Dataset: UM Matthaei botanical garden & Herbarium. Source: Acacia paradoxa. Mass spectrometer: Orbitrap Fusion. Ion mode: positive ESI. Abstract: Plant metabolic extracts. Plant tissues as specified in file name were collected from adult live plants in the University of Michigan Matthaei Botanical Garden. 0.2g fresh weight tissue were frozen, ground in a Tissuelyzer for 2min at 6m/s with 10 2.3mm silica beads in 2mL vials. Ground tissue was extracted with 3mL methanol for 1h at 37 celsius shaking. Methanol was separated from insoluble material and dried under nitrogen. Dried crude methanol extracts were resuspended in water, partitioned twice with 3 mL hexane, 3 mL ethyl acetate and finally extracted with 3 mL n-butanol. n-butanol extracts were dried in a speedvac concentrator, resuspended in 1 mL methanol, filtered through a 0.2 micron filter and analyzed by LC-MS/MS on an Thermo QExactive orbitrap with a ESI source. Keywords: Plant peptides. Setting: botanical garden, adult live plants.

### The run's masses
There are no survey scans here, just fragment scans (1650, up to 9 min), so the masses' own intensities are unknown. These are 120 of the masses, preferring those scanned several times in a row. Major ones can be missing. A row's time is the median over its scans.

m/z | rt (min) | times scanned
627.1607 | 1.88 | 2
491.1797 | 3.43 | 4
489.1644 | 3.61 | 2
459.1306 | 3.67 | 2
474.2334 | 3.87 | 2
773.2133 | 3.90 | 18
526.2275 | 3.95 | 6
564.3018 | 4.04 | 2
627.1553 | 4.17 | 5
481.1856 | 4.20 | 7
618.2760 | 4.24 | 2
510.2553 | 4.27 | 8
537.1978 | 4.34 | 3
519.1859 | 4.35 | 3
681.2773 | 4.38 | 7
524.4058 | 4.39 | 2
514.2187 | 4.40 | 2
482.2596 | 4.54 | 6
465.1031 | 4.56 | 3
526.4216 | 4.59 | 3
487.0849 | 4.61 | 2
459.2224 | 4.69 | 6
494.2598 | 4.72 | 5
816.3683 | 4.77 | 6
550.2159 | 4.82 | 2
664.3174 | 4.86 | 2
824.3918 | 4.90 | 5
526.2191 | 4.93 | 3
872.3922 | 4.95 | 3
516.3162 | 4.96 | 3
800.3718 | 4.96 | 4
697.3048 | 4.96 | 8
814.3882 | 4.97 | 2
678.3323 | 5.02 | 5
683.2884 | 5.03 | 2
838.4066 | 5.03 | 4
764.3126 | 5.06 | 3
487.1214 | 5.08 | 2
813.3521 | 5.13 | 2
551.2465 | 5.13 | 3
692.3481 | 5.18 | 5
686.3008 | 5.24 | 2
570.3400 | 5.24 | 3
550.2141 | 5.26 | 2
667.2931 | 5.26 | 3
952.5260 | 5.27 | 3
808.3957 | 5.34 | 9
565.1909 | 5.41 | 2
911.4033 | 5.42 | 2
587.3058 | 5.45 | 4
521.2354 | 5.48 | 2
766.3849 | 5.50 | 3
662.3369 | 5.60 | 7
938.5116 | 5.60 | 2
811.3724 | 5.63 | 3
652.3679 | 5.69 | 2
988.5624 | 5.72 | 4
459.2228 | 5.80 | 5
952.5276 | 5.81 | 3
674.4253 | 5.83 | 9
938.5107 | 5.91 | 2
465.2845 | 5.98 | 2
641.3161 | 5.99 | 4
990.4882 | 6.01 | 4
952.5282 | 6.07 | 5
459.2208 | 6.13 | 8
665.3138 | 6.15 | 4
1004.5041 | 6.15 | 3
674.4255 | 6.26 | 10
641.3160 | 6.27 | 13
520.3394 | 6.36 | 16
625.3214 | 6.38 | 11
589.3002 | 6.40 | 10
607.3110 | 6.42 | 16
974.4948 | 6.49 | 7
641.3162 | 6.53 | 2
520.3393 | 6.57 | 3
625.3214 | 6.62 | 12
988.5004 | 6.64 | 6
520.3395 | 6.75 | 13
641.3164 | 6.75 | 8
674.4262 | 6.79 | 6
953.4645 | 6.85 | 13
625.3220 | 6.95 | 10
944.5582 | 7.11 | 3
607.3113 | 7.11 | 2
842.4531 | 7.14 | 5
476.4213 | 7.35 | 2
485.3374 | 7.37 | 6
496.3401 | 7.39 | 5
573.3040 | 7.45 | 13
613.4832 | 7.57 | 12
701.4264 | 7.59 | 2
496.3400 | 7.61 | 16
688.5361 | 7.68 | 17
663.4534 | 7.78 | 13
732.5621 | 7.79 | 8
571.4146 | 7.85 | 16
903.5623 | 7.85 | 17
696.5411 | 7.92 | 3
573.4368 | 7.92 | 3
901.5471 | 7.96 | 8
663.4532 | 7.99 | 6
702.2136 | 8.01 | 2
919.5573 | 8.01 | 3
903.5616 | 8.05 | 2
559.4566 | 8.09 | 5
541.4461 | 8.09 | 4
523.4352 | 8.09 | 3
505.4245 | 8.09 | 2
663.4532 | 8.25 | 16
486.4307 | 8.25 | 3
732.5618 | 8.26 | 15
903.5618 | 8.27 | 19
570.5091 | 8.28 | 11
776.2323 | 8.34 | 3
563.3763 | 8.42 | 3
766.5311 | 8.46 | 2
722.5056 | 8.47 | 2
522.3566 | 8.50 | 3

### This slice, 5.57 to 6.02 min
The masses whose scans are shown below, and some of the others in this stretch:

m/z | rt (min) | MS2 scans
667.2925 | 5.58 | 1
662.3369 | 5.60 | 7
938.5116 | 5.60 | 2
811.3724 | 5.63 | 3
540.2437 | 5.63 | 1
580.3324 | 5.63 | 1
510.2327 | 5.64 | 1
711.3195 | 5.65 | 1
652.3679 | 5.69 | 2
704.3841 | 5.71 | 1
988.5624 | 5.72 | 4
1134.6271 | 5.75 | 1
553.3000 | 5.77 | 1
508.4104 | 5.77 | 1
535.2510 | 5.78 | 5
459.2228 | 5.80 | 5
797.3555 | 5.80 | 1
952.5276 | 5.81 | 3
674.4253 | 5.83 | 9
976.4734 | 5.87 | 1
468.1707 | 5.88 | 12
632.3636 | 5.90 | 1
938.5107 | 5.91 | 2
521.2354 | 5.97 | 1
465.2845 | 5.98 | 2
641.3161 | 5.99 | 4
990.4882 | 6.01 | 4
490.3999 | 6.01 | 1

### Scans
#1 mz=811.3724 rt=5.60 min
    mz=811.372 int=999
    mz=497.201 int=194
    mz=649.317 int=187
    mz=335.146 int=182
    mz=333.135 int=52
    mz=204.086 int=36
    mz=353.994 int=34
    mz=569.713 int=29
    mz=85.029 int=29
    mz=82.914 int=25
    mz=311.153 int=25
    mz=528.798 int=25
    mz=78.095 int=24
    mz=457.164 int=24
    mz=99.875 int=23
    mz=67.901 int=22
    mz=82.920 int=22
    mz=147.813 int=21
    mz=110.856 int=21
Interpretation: Tentatively Dulcoside a, C=C1CC23CCC4C(C)(C(=O)OC5OC(CO)C(O)C(O)C5O)CCCC4(C)C2CCC1(OC1OC(CO)C(O)C(O)C1OC1OC(C)C(O)C(O)C1O)C3 or a related isomer (C38H60O17, [M+Na]+).
Chance of each structure for C38H60O17 [M+Na]+: 36% Dulcoside a, C=C1CC23CCC4C(C)(C(=O)OC5OC(CO)C(O)C(O)C5O)CCCC4(C)C2CCC1(OC1OC(CO)C(O)C(O)C1OC1OC(C)C(O)C(O)C1O)C3; 4% C=CC(C)(CCC=C(C)C(=O)OC1C(C)OC(OC2C(OC(C)(C=C)CCC=C(C)C)OC(CO)C(O)C2O)C(O)C1O)OC1OC(CO)C(O)C(=O)C1O; 60% something else
Peaks: 811.372: precursor; 335.146: C16H24NaO6+; 333.135: C18H21O6+; 85.029: C4H5O2+

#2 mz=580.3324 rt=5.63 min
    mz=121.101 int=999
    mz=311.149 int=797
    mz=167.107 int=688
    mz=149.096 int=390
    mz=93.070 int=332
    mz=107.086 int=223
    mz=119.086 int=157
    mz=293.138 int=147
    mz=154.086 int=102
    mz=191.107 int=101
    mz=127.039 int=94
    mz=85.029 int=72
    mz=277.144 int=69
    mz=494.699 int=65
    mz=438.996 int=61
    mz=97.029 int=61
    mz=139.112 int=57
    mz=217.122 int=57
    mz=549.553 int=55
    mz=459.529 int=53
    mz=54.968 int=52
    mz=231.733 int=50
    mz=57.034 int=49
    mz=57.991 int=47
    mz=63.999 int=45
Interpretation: Best ion formula, uncertain: C27H50NO12+.
Peaks: 311.149: C16H23O6+; 293.138: C16H21O5+; 277.144: C16H21O4+; 217.122: C14H17O2+; 191.107: C12H15O2+; 167.107: C10H15O2+; 154.086: C8H12NO2+; 149.096: C10H13O+; 139.112: C9H15O+; 127.039: C6H7O3+; 119.086: C9H11+; 107.086: C8H11+; 97.029: C5H5O2+; 93.070: C7H9+; 85.029: C4H5O2+; 57.034: C3H5O+

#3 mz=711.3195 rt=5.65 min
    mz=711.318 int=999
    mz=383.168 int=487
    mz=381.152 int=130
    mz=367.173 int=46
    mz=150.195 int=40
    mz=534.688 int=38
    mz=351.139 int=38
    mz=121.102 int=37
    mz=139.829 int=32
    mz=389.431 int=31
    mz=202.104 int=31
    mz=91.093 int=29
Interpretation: Formula candidates: C33H52NaO15+ 0.18. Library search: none.

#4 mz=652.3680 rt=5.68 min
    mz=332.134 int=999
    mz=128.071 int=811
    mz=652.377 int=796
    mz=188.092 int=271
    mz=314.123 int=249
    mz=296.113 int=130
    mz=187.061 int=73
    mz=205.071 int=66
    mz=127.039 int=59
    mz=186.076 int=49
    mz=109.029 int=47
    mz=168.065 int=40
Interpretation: Formula candidates: C34H54NO11+ 0.69. Under C34H54NO11+: fragment formulas: 332.134 C14H22NO8+, 314.123 C14H20NO7+, 296.113 C14H18NO6+, 205.071 C8H13O6+, 188.092 C8H14NO4+, 187.061 C8H11O5+, 186.076 C8H12NO4+, 168.065 C8H10NO3+, 128.071 C6H10NO2+, 127.039 C6H7O3+, 109.029 C6H5O2+. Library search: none.

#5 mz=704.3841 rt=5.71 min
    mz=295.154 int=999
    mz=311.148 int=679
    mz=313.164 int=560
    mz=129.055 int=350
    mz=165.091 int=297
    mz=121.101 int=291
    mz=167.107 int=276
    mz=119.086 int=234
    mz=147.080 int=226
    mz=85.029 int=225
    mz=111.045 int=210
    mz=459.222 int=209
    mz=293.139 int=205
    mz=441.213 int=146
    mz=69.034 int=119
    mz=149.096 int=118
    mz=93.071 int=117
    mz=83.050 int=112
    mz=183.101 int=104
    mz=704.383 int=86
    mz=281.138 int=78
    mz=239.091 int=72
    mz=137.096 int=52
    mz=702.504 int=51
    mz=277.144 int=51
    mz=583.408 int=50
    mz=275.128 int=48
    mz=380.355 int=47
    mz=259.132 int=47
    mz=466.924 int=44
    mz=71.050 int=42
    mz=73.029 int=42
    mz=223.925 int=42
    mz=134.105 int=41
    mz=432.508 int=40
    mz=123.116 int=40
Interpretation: C34H58NO14+; most likely C34H54O14 as [M+NH4]+. No structure assigned.
Peaks: 704.383: precursor; 459.222: C22H35O10+; 441.213: C22H33O9+; 380.355: C24H46NO2+; 313.164: C16H25O6+; 311.148: C16H23O6+; 295.154: C16H23O5+; 293.139: C16H21O5+; 281.138: C15H21O5+; 277.144: C16H21O4+; 275.128: C16H19O4+; 259.132: C16H19O3+; 239.091: C12H15O5+; 183.101: C10H15O3+; 167.107: C10H15O2+; 165.091: C10H13O2+; 149.096: C10H13O+; 147.080: C10H11O+; 137.096: C9H13O+; 129.055: C6H9O3+; 119.086: C9H11+; 111.045: C6H7O2+; 93.071: C7H9+; 85.029: C4H5O2+; 83.050: C5H7O+; 73.029: C3H5O2+; 71.050: C4H7O+; 69.034: C4H5O+

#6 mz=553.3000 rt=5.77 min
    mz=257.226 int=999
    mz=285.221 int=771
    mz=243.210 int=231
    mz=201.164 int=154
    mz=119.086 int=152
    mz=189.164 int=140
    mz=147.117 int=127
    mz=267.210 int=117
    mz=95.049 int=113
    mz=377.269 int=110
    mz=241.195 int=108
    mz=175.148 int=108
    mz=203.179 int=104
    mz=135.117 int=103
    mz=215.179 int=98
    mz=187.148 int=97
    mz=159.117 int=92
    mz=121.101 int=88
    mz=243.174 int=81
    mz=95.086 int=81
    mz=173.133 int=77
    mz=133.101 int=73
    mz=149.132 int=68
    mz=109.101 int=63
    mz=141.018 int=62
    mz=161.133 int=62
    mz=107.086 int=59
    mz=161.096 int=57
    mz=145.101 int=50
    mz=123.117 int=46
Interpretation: The ion is C29H45O10+. Class: Prenol lipids.
Peaks: 377.269: C23H37O4+; 285.221: C20H29O+; 267.210: C20H27+; 257.226: C19H29+; 243.210: C18H27+; 243.174: C17H23O+; 241.195: C18H25+; 215.179: C16H23+; 203.179: C15H23+; 201.164: C15H21+; 189.164: C14H21+; 187.148: C14H19+; 175.148: C13H19+; 173.133: C13H17+; 161.133: C12H17+; 161.096: C11H13O+; 159.117: C12H15+; 149.132: C11H17+; 147.117: C11H15+; 145.101: C11H13+; 141.018: C6H5O4+; 135.117: C10H15+; 133.101: C10H13+; 123.117: C9H15+; 119.086: C9H11+; 109.101: C8H13+; 107.086: C8H11+; 95.086: C7H11+; 95.049: C6H7O+

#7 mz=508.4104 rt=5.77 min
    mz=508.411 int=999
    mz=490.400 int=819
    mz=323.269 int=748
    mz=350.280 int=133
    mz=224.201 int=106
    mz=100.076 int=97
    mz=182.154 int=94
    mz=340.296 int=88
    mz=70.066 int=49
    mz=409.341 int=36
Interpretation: C29H54N3O4+ fits the precursor's mass; [M+H]+ of C29H53N3O4. Structure not assigned.
Peaks: 508.411: precursor; 490.400: C29H52N3O3+ loss of H2O; 350.280: C20H36N3O2+; 340.296: C19H38N3O2+; 323.269: C19H35N2O2+; 224.201: C14H26NO+; 182.154: C11H20NO+; 100.076: C5H10NO+; 70.066: C4H8N+

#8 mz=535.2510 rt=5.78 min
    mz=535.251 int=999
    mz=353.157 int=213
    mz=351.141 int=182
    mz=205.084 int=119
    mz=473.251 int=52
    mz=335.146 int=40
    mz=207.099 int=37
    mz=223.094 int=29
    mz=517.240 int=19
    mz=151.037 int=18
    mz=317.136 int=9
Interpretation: C26H40NaO10+; most likely C26H40O10 as [M+Na]+. No structure assigned.
Peaks: 535.251: precursor; 517.240: C26H38NaO9+ loss of H2O; 473.251: C25H38NaO7+ loss of CH2O3; 353.157: C16H26NaO7+; 351.141: C16H24NaO7+; 335.146: C16H24NaO6+; 317.136: C16H22NaO5+; 223.094: C10H16NaO4+; 207.099: C10H16NaO3+; 205.084: C10H14NaO3+; 151.037: C6H8NaO3+

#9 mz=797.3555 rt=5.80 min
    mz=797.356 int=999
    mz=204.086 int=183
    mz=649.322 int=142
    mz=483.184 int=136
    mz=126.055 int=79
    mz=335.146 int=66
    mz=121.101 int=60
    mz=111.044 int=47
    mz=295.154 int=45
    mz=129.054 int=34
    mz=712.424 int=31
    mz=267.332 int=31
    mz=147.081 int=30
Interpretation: By mass alone: 126.055 C6H8NO2+. No confident formula. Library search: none.

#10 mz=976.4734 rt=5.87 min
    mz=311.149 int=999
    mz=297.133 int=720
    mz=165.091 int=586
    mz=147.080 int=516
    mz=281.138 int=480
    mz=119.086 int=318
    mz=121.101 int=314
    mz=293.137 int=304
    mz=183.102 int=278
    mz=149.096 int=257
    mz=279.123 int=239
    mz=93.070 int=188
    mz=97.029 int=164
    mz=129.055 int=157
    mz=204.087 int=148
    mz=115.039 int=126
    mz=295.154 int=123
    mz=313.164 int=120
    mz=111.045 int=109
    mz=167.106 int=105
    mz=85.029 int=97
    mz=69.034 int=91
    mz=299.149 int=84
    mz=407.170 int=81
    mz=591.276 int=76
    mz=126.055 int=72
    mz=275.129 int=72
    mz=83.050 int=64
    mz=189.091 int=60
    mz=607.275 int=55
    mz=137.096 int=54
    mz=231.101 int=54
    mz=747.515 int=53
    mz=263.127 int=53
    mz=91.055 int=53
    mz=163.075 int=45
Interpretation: C46H74NO21+; most likely C46H70O21 as [M+NH4]+. No structure assigned. A better scan would help confirm this.
Peaks: 607.275: C31H43O12+; 407.170: C21H27O8+; 313.164: C16H25O6+; 311.149: C16H23O6+; 299.149: C15H23O6+; 297.133: C15H21O6+; 295.154: C16H23O5+; 281.138: C15H21O5+; 279.123: C15H19O5+; 275.129: C16H19O4+; 204.087: C8H14NO5+; 189.091: C12H13O2+; 183.102: C10H15O3+; 167.106: C10H15O2+; 165.091: C10H13O2+; 163.075: C10H11O2+; 149.096: C10H13O+; 147.080: C10H11O+; 137.096: C9H13O+; 129.055: C6H9O3+; 119.086: C9H11+; 115.039: C5H7O3+; 111.045: C6H7O2+; 97.029: C5H5O2+; 93.070: C7H9+; 91.055: C7H7+; 85.029: C4H5O2+; 83.050: C5H7O+; 69.034: C4H5O+

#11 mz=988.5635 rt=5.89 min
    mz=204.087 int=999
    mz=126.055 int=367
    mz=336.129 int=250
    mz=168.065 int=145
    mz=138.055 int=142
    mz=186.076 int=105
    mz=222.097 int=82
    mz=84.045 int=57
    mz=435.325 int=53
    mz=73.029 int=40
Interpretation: Best ion formula, uncertain: C53H82NO16+.
Peaks: 435.325: C30H43O2+; 336.129: C13H22NO9+; 222.097: C8H16NO6+; 204.087: C8H14NO5+; 186.076: C8H12NO4+; 168.065: C8H10NO3+; 138.055: C7H8NO2+; 126.055: C6H8NO2+; 84.045: C4H6NO+; 73.029: C3H5O2+

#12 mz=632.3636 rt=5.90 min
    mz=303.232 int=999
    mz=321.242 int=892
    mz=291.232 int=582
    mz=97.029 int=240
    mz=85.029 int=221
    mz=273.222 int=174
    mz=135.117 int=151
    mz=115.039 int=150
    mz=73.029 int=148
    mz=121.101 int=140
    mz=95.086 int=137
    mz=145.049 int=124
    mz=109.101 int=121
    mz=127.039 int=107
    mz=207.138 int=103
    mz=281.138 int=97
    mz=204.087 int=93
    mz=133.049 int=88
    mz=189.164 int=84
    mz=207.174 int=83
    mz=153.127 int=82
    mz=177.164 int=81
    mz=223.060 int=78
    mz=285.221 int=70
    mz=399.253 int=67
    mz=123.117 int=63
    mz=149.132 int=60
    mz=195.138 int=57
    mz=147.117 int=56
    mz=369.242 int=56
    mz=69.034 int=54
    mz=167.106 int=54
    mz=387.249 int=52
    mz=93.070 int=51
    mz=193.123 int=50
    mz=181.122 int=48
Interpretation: C31H54NO12+; most likely C31H50O12 as [M+NH4]+. No structure assigned.
Peaks: 321.242: C20H33O3+; 303.232: C20H31O2+; 291.232: C19H31O2+; 285.221: C20H29O+; 281.138: C15H21O5+; 273.222: C19H29O+; 223.060: C11H11O5+; 207.174: C14H23O+; 207.138: C13H19O2+; 204.087: C8H14NO5+; 195.138: C12H19O2+; 193.123: C12H17O2+; 189.164: C14H21+; 181.122: C11H17O2+; 177.164: C13H21+; 167.106: C10H15O2+; 153.127: C10H17O+; 149.132: C11H17+; 147.117: C11H15+; 145.049: C6H9O4+; 135.117: C10H15+; 133.049: C5H9O4+; 127.039: C6H7O3+; 123.117: C9H15+; 115.039: C5H7O3+; 109.101: C8H13+; 97.029: C5H5O2+; 95.086: C7H11+; 93.070: C7H9+; 85.029: C4H5O2+; 73.029: C3H5O2+; 69.034: C4H5O+

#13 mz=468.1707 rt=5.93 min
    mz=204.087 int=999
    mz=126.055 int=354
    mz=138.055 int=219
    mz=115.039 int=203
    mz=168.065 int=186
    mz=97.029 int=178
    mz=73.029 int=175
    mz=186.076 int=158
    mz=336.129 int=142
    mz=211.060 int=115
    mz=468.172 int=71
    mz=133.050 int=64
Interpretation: The ion is C18H30NO13+. Class: Organooxygen compounds. Possibly formed in the source.
Peaks: 468.172: precursor; 336.129: C13H22NO9+; 211.060: C10H11O5+; 204.087: C8H14NO5+; 186.076: C8H12NO4+; 168.065: C8H10NO3+; 138.055: C7H8NO2+; 133.050: C5H9O4+; 126.055: C6H8NO2+; 115.039: C5H7O3+; 97.029: C5H5O2+; 73.029: C3H5O2+

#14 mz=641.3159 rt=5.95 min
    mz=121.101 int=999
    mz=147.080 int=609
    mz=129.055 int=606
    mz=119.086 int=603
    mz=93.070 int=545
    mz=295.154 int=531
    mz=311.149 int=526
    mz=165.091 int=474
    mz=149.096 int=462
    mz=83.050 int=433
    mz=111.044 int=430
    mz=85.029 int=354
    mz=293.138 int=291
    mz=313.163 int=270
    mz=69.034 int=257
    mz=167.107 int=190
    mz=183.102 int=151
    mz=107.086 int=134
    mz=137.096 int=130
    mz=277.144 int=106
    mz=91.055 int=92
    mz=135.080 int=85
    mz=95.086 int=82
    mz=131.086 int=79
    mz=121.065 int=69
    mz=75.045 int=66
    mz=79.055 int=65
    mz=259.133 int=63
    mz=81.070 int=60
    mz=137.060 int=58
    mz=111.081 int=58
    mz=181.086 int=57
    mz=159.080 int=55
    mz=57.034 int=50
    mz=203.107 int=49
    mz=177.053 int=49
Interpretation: The ion is C32H49O13+.
Peaks: 311.149: C16H23O6+; 295.154: C16H23O5+; 293.138: C16H21O5+; 277.144: C16H21O4+; 259.133: C16H19O3+; 203.107: C13H15O2+; 183.102: C10H15O3+; 181.086: C10H13O3+; 167.107: C10H15O2+; 165.091: C10H13O2+; 159.080: C11H11O+; 149.096: C10H13O+; 147.080: C10H11O+; 137.096: C9H13O+; 137.060: C8H9O2+; 135.080: C9H11O+; 131.086: C10H11+; 129.055: C6H9O3+; 121.065: C8H9O+; 119.086: C9H11+; 111.081: C7H11O+; 111.044: C6H7O2+; 107.086: C8H11+; 95.086: C7H11+; 93.070: C7H9+; 91.055: C7H7+; 85.029: C4H5O2+; 83.050: C5H7O+; 81.070: C6H9+; 79.055: C6H7+; 75.045: C3H7O2+; 69.034: C4H5O+; 57.034: C3H5O+

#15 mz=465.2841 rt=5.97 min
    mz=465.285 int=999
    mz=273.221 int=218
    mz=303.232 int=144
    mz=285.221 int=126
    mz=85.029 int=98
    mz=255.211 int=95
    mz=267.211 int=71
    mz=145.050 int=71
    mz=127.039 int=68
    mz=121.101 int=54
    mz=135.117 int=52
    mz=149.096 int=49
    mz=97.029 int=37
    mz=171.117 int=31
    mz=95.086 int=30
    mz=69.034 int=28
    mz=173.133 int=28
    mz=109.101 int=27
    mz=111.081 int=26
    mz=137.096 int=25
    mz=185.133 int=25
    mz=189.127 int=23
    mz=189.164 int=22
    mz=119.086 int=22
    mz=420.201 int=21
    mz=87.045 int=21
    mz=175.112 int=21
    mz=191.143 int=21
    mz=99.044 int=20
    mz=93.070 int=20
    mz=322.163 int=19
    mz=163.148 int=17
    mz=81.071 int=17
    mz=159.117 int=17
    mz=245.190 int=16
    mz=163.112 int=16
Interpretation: Best ion formula, uncertain: C26H41O7+. This ion alone may not settle the call.
Peaks: 465.285: precursor; 303.232: C20H31O2+; 285.221: C20H29O+; 273.221: C19H29O+; 267.211: C20H27+; 255.211: C19H27+; 245.190: C17H25O+; 191.143: C13H19O+; 189.164: C14H21+; 189.127: C13H17O+; 185.133: C14H17+; 175.112: C12H15O+; 173.133: C13H17+; 171.117: C13H15+; 163.148: C12H19+; 163.112: C11H15O+; 159.117: C12H15+; 149.096: C10H13O+; 145.050: C6H9O4+; 137.096: C9H13O+; 135.117: C10H15+; 127.039: C6H7O3+; 119.086: C9H11+; 111.081: C7H11O+; 109.101: C8H13+; 99.044: C5H7O2+; 97.029: C5H5O2+; 95.086: C7H11+; 93.070: C7H9+; 87.045: C4H7O2+; 85.029: C4H5O2+; 81.071: C6H9+; 69.034: C4H5O+

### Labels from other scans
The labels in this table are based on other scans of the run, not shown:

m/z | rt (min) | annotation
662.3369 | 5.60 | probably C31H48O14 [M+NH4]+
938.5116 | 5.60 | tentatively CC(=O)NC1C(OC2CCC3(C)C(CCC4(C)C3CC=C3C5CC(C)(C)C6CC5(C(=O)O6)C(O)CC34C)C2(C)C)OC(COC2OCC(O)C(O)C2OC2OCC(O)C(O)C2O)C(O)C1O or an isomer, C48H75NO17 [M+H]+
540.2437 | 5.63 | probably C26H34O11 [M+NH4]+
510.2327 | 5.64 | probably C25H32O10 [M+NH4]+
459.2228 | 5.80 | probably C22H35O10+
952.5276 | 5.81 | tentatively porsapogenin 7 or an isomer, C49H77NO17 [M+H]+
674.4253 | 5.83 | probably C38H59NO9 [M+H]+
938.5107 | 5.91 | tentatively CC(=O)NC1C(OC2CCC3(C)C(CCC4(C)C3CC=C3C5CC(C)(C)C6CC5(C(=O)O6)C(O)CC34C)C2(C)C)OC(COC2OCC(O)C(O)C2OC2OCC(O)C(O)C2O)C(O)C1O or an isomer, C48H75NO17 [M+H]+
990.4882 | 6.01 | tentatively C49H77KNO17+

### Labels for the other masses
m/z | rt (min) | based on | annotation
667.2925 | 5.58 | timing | probably [M+Na]+ of the molecule that gives 662.3369 (C31H48O14)
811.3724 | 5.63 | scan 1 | tentatively Dulcoside a or an isomer, C38H60O17 [M+Na]+
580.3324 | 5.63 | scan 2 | tentatively C27H50NO12+
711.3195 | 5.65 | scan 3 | unknown
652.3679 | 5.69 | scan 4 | unknown
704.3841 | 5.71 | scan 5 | probably C34H54O14 [M+NH4]+
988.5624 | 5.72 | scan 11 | tentatively C53H82NO16+
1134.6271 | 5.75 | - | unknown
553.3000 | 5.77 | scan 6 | C29H45O10+
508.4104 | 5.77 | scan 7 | probably C29H53N3O4 [M+H]+
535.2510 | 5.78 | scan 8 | probably C26H40O10 [M+Na]+
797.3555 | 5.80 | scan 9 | unknown
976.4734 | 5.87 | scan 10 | probably C46H70O21 [M+NH4]+
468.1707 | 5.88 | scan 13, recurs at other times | C18H30NO13+ (perhaps background, or a peak's tail)
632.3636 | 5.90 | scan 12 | probably C31H50O12 [M+NH4]+
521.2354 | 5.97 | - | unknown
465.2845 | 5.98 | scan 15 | tentatively C26H41O7+
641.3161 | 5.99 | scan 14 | C32H49O13+
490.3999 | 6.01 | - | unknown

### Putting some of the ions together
- At 5.60 min, 2 masses probably come from one molecule, C31H48O14: 662.3369 [M+NH4]+ and 667.2925 [M+Na]+.